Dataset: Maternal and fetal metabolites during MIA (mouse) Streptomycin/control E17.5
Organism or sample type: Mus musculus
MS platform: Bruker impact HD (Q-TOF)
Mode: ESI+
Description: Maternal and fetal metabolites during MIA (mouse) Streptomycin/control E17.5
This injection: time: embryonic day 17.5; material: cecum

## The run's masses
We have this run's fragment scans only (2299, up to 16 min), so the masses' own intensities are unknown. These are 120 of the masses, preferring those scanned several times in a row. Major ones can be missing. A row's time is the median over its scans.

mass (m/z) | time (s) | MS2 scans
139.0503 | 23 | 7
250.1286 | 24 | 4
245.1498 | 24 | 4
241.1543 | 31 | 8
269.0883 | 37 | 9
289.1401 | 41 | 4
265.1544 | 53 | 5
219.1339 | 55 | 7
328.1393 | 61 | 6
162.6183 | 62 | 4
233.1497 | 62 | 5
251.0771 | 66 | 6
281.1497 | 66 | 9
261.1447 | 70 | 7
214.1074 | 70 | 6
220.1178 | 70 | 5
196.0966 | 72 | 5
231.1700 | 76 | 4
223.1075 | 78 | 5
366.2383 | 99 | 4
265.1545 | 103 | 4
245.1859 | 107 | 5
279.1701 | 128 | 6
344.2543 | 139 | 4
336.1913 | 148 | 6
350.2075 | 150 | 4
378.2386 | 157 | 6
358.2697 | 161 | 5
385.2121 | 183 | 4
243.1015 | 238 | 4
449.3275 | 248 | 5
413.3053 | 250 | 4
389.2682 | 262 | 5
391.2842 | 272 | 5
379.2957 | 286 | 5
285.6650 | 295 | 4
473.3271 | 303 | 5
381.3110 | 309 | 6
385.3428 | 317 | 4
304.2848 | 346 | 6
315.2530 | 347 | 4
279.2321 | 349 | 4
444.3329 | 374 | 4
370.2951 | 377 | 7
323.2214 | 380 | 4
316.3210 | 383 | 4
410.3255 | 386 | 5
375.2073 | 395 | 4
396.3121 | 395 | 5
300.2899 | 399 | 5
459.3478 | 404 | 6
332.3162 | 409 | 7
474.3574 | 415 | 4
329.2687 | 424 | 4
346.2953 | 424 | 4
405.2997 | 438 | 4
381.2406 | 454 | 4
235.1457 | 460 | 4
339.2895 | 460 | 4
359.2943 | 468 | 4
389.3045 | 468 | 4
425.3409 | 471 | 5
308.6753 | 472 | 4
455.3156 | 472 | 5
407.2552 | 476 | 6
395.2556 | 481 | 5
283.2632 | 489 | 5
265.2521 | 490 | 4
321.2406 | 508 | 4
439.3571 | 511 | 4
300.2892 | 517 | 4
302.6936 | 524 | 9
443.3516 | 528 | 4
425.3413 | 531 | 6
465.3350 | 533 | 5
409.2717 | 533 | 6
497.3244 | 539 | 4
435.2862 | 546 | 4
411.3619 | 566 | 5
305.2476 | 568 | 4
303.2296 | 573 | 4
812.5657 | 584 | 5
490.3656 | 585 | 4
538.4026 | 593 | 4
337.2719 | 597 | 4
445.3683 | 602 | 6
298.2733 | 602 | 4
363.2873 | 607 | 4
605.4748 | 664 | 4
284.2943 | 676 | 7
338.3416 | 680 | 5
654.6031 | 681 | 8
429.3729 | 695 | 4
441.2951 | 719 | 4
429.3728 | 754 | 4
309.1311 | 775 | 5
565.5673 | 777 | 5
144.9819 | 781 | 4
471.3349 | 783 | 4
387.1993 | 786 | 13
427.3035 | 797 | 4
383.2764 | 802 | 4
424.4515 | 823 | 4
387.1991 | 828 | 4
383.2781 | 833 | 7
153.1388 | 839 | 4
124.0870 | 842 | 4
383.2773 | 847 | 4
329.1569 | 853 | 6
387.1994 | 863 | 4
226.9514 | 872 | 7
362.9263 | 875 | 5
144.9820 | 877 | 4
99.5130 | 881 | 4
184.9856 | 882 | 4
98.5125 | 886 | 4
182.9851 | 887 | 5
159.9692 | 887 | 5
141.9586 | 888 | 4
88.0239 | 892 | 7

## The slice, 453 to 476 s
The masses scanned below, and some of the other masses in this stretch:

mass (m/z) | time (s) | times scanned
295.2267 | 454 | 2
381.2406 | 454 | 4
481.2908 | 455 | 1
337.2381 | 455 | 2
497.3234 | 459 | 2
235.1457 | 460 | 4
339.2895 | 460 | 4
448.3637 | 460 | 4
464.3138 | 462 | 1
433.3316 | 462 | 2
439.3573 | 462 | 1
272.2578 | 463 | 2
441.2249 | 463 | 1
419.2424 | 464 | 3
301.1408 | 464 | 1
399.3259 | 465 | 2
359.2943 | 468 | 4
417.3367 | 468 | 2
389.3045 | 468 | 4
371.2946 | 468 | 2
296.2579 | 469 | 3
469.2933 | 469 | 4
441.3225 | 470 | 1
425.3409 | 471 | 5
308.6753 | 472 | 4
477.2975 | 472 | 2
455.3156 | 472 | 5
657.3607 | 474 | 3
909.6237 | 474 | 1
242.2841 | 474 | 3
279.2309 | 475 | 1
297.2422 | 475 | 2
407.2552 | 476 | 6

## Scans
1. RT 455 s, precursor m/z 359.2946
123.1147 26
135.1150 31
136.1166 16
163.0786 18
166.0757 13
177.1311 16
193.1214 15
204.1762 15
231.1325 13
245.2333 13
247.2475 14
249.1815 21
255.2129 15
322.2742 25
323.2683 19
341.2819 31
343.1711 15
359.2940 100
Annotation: Tentative composition C24H39O2+. Some main peaks are unassigned, so the spectrum may be mixed.

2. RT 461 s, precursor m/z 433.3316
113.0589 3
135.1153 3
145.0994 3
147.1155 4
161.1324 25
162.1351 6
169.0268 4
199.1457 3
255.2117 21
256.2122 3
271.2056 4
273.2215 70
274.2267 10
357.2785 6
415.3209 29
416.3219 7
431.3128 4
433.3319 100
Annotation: C27H45O4+; most likely C27H44O4 as [M+H]+. No structure assigned. Confidence 0.94.
Peaks:
  m/z 113.0589 C6H9O2+
  m/z 161.1324 C12H17+
  m/z 255.2117 C19H27+ loss of C8H18O4
  m/z 271.2056 C19H27O+ loss of C8H18O3
  m/z 273.2215 C19H29O+ loss of C8H16O3
  m/z 357.2785 C24H37O2+ loss of C3H8O2
  m/z 415.3209 C27H43O3+ loss of H2O
  m/z 433.3319 C27H45O4+ precursor

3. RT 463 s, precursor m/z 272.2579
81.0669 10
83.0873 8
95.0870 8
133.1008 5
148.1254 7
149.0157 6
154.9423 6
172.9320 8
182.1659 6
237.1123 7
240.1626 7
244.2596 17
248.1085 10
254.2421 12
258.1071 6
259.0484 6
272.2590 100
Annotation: Tentative composition C16H34NO2+.

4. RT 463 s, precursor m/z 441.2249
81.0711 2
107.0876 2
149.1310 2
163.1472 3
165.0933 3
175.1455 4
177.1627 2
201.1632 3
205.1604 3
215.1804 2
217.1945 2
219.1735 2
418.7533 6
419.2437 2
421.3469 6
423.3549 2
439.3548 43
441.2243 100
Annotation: Tentative composition C24H34NaO6+.

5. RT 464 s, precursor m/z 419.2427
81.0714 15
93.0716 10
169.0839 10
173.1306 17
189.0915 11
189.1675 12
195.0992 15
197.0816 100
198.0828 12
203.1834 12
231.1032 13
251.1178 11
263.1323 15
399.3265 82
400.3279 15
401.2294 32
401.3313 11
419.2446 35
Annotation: Tentative composition C24H35O6+. Some main peaks are unassigned, so the spectrum may be mixed.

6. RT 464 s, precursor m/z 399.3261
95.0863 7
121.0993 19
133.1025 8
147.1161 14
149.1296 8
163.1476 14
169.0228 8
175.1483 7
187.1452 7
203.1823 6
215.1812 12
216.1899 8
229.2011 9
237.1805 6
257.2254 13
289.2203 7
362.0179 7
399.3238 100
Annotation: The ion is C27H43O2+.

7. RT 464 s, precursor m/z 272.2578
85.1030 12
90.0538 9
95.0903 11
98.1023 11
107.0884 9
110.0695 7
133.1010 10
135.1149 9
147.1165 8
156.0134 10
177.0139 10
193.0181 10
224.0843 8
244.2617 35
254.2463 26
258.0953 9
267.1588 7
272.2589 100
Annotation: Tentative composition C16H34NO2+.

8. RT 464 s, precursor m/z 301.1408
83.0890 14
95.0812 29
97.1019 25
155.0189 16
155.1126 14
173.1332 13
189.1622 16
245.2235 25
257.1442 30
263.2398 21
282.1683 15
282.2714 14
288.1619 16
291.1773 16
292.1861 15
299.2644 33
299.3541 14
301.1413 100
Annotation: Tentative composition C16H22NaO4+. The call may need more than this one scan. Some main peaks are unassigned, so the spectrum may be mixed.

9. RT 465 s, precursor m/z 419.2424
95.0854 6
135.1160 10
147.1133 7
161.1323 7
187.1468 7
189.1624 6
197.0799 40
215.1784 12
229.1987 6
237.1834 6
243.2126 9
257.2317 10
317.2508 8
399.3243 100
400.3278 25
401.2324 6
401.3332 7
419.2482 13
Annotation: Tentative composition C24H35O6+. This scan alone may not settle the call. Some main peaks are unassigned, so the spectrum may be mixed.

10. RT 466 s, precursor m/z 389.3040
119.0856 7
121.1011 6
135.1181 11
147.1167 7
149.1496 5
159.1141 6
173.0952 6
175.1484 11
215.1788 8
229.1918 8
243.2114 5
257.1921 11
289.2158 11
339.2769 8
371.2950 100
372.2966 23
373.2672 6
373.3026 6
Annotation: The ion is C25H41O3+. Confidence 0.98. Likely class: Steroids and steroid derivatives.
Peaks:
  m/z 119.0856 C9H11+
  m/z 121.1011 C9H13+
  m/z 135.1181 C10H15+
  m/z 147.1167 C11H15+
  m/z 173.0952 C12H13O+
  m/z 175.1484 C13H19+
  m/z 215.1788 C16H23+ loss of C9H18O3
  m/z 243.2114 C18H27+ loss of C7H14O3
  m/z 257.1921 C18H25O+ loss of C7H16O2
  m/z 289.2158 C19H29O2+ loss of C6H12O
  m/z 371.2950 C25H39O2+ loss of H2O

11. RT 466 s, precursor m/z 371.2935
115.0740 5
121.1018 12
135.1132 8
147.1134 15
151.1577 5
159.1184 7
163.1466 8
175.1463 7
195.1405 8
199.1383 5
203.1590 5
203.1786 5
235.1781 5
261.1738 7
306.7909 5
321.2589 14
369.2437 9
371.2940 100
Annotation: Tentative composition C25H39O2+.

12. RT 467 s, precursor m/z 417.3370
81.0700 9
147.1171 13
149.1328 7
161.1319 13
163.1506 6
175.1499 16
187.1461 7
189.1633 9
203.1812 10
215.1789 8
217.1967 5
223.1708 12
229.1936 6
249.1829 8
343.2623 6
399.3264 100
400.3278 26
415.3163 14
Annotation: The ion is C27H45O3+. Confidence 1.00. Likely class: Steroids and steroid derivatives.
Peaks:
  m/z 81.0700 C6H9+
  m/z 147.1171 C11H15+
  m/z 149.1328 C11H17+
  m/z 161.1319 C12H17+
  m/z 189.1633 C14H21+
  m/z 215.1789 C16H23+
  m/z 217.1967 C16H25+
  m/z 223.1708 C14H23O2+ loss of C13H22O
  m/z 229.1936 C17H25+ loss of C10H20O3
  m/z 249.1829 C16H25O2+ loss of C11H20O
  m/z 343.2623 C23H35O2+ loss of C4H10O
  m/z 399.3264 C27H43O2+ loss of H2O
Chance of each structure:
  3-hydroxy-5-cholestenoic acid, CC(CCCC(C)C1CCC2C3CC=C4CC(O)CCC4(C)C3CCC12C)C(=O)O as [M+H]+, p=0.18
  3beta,7beta-Dihydroxy-5beta-cholestan-26-oic acid, CC(CCCC(C)C1CCC2C3C(O)CC4CC(O)CCC4(C)C3CCC12C)C(=O)O as [M+H-H2O]+, p=0.05
  none of these, p=0.77

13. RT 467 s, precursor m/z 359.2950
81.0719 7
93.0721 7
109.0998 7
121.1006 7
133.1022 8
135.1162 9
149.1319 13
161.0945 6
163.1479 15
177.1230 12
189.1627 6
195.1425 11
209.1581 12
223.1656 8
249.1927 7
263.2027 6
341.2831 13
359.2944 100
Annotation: The ion is C24H39O2+.

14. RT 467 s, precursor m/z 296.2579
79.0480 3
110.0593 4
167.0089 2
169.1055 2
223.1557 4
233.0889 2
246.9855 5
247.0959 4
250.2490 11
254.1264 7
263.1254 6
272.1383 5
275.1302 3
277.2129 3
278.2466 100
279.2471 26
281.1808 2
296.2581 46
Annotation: The ion is C18H34NO2+. This scan alone may not settle the call. Confidence 0.97.
Peaks:
  m/z 278.2466 C18H32NO+ loss of H2O
  m/z 296.2581 C18H34NO2+ precursor

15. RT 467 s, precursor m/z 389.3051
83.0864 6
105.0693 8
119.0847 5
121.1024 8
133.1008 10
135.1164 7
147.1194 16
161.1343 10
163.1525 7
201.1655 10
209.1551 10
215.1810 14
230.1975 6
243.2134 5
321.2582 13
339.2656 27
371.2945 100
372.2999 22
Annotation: The ion is C25H41O3+. Confidence 1.00. Likely class: Steroids and steroid derivatives.
Peaks:
  m/z 83.0864 C6H11+
  m/z 105.0693 C8H9+
  m/z 119.0847 C9H11+
  m/z 121.1024 C9H13+
  m/z 133.1008 C10H13+
  m/z 135.1164 C10H15+
  m/z 209.1551 C13H21O2+ loss of C12H20O
  m/z 215.1810 C16H23+ loss of C9H18O3
  m/z 321.2582 C24H33+
  m/z 339.2656 C24H35O+
  m/z 371.2945 C25H39O2+ loss of H2O

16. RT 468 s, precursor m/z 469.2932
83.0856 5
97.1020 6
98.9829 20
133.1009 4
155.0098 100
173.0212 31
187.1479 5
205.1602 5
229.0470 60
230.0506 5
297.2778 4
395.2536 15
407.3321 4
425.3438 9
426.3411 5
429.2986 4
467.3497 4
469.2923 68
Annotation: Lipid LPG O-16:1 (C22H45O8P, [M+H]+); chains and positions are not fixed. Confidence 0.91.
Peaks:
  m/z 83.0856 C6H11+
  m/z 97.1020 C7H13+
  m/z 98.9829 H4O4P+
  m/z 155.0098 C3H8O5P+
  m/z 173.0212 C3H10O6P+
  m/z 187.1479 C14H19+
  m/z 205.1602 C14H21O+
  m/z 229.0470 C6H14O7P+
  m/z 395.2536 C19H40O6P+ loss of C3H6O2
  m/z 469.2923 C22H46O8P+ precursor

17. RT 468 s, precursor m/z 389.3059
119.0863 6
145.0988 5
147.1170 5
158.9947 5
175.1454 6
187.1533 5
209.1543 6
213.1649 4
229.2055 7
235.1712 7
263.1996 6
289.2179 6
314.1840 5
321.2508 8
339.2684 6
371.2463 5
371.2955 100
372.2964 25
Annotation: C25H41O3+; most likely C25H40O3 as [M+H]+. No structure assigned. Confidence 0.81. Likely class: Steroids and steroid derivatives.
Peaks:
  m/z 119.0863 C9H11+
  m/z 147.1170 C11H15+
  m/z 209.1543 C13H21O2+ loss of C12H20O
  m/z 213.1649 C16H21+ loss of C9H20O3
  m/z 235.1712 C15H23O2+ loss of C10H18O
  m/z 263.1996 C17H27O2+ loss of C8H14O
  m/z 289.2179 C19H29O2+ loss of C6H12O
  m/z 339.2684 C24H35O+
  m/z 371.2955 C25H39O2+ loss of H2O

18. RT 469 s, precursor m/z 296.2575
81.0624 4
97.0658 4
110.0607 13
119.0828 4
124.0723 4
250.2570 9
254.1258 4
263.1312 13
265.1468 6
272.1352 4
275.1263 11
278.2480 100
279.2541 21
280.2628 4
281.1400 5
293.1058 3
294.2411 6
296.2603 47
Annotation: Tentative composition C18H34NO2+. Confidence 0.53.
Peaks:
  m/z 97.0658 C6H9O+ loss of C12H25NO
  m/z 110.0607 C6H8NO+ loss of C12H26O
  m/z 278.2480 C18H32NO+ loss of H2O
  m/z 296.2603 C18H34NO2+ precursor

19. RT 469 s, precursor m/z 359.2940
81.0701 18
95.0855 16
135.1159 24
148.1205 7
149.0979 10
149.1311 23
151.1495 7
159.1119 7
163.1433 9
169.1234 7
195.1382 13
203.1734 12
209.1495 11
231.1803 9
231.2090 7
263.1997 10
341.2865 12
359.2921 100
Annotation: The ion is C24H39O2+.

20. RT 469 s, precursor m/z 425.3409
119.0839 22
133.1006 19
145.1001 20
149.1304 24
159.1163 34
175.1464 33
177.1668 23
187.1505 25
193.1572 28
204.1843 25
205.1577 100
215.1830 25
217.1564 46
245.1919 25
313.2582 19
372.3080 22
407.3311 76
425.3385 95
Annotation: The ion is C29H45O2+. This scan alone may not settle the call.

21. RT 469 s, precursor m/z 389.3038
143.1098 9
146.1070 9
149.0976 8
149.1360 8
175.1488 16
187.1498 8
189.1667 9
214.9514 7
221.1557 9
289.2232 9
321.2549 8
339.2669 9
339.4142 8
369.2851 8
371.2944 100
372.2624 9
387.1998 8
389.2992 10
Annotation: Tentative composition C25H41O3+. Confidence 0.84. Likely class: Steroids and steroid derivatives.
Peaks:
  m/z 175.1488 C13H19+
  m/z 339.2669 C24H35O+
  m/z 371.2944 C25H39O2+ loss of H2O

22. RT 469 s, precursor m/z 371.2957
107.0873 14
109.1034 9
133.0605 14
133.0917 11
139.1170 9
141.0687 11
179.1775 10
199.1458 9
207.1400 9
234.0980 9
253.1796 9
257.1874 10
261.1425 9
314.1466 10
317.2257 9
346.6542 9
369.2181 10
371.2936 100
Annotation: Tentative composition C25H39O2+.

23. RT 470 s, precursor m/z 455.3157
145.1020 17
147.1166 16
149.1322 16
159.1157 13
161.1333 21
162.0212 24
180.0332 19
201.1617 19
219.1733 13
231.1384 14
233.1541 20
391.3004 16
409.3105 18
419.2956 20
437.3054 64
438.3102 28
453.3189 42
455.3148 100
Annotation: Tentative composition C29H43O4+. Confidence 0.84.
Peaks:
  m/z 145.1020 C11H13+
  m/z 147.1166 C11H15+
  m/z 149.1322 C11H17+
  m/z 159.1157 C12H15+
  m/z 161.1333 C12H17+
  m/z 219.1733 C15H23O+
  m/z 231.1384 C15H19O2+
  m/z 233.1541 C15H21O2+
  m/z 391.3004 C28H39O+ loss of CH2O2 + H2O
  m/z 409.3105 C28H41O2+ loss of CH2O2
  m/z 419.2956 C29H39O2+ loss of 2 H2O
  m/z 437.3054 C29H41O3+ loss of H2O
  m/z 455.3148 C29H43O4+ precursor

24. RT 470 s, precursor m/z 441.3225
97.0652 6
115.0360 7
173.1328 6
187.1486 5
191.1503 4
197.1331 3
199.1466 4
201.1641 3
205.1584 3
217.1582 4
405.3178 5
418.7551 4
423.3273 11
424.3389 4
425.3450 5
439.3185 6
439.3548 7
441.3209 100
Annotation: Small ions: 173.1328 C13H17+. No formula scored well. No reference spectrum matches.

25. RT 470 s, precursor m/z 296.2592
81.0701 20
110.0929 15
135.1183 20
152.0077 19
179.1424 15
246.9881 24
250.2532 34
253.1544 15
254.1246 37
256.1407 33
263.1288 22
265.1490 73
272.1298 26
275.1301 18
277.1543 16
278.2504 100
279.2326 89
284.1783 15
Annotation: Losses from the precursor: NH3 to 279.2326, CH2O2 to 250.2532. Small ions: 81.0701 C6H9+. No formula scored well. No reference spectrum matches.

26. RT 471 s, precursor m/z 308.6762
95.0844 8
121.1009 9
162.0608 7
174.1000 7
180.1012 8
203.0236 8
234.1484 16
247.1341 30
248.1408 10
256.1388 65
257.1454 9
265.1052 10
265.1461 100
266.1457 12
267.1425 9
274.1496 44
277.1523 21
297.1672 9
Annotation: No formula scored well. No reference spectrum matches.

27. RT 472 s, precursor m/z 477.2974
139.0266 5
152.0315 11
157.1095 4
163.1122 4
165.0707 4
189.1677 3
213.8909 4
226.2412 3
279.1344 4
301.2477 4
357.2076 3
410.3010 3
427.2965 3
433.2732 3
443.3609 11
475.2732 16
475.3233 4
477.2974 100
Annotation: The ion is C29H42NaO4+. This ion alone may not settle the call.

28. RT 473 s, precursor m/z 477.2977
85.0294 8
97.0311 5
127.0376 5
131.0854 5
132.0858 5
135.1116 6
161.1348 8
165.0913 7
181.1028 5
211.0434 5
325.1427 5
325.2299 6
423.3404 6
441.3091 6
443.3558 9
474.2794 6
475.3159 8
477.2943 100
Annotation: The ion is C29H42NaO4+. This ion alone may not settle the call.

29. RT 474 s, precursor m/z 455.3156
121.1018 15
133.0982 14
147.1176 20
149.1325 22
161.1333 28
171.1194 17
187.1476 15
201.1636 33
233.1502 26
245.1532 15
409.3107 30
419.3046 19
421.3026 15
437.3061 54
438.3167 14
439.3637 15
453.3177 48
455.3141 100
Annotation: The ion is C29H43O4+.

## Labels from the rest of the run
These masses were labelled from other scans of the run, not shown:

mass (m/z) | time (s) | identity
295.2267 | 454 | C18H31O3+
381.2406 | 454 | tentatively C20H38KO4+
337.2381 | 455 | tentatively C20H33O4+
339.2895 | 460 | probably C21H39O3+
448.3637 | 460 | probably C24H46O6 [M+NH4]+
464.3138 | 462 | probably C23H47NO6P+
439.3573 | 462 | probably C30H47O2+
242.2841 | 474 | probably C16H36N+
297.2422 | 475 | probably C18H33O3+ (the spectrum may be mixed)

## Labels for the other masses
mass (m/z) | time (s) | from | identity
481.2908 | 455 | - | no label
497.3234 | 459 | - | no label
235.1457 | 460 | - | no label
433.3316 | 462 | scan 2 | probably C27H44O4 [M+H]+
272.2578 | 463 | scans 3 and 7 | tentatively C16H34NO2+
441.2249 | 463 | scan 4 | tentatively C24H34NaO6+
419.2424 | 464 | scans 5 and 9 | tentatively C24H35O6+ (the spectrum may be mixed)
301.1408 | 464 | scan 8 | tentatively C16H22NaO4+ (the spectrum may be mixed)
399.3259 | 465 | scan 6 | probably C27H43O2+
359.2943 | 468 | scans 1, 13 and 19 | tentatively C24H39O2+ (the spectrum may be mixed)
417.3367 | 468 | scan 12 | C27H45O3+
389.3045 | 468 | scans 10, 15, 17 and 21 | probably C25H40O3 [M+H]+
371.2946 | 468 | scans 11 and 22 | tentatively C25H39O2+
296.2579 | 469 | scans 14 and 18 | probably C18H34NO2+
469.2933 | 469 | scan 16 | LPG O-16:1, C22H45O8P [M+H]+
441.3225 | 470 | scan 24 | no label
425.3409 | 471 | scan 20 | probably C29H45O2+
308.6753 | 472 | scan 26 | no label
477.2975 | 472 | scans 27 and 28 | probably C29H42NaO4+
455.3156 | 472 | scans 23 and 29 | tentatively C29H43O4+
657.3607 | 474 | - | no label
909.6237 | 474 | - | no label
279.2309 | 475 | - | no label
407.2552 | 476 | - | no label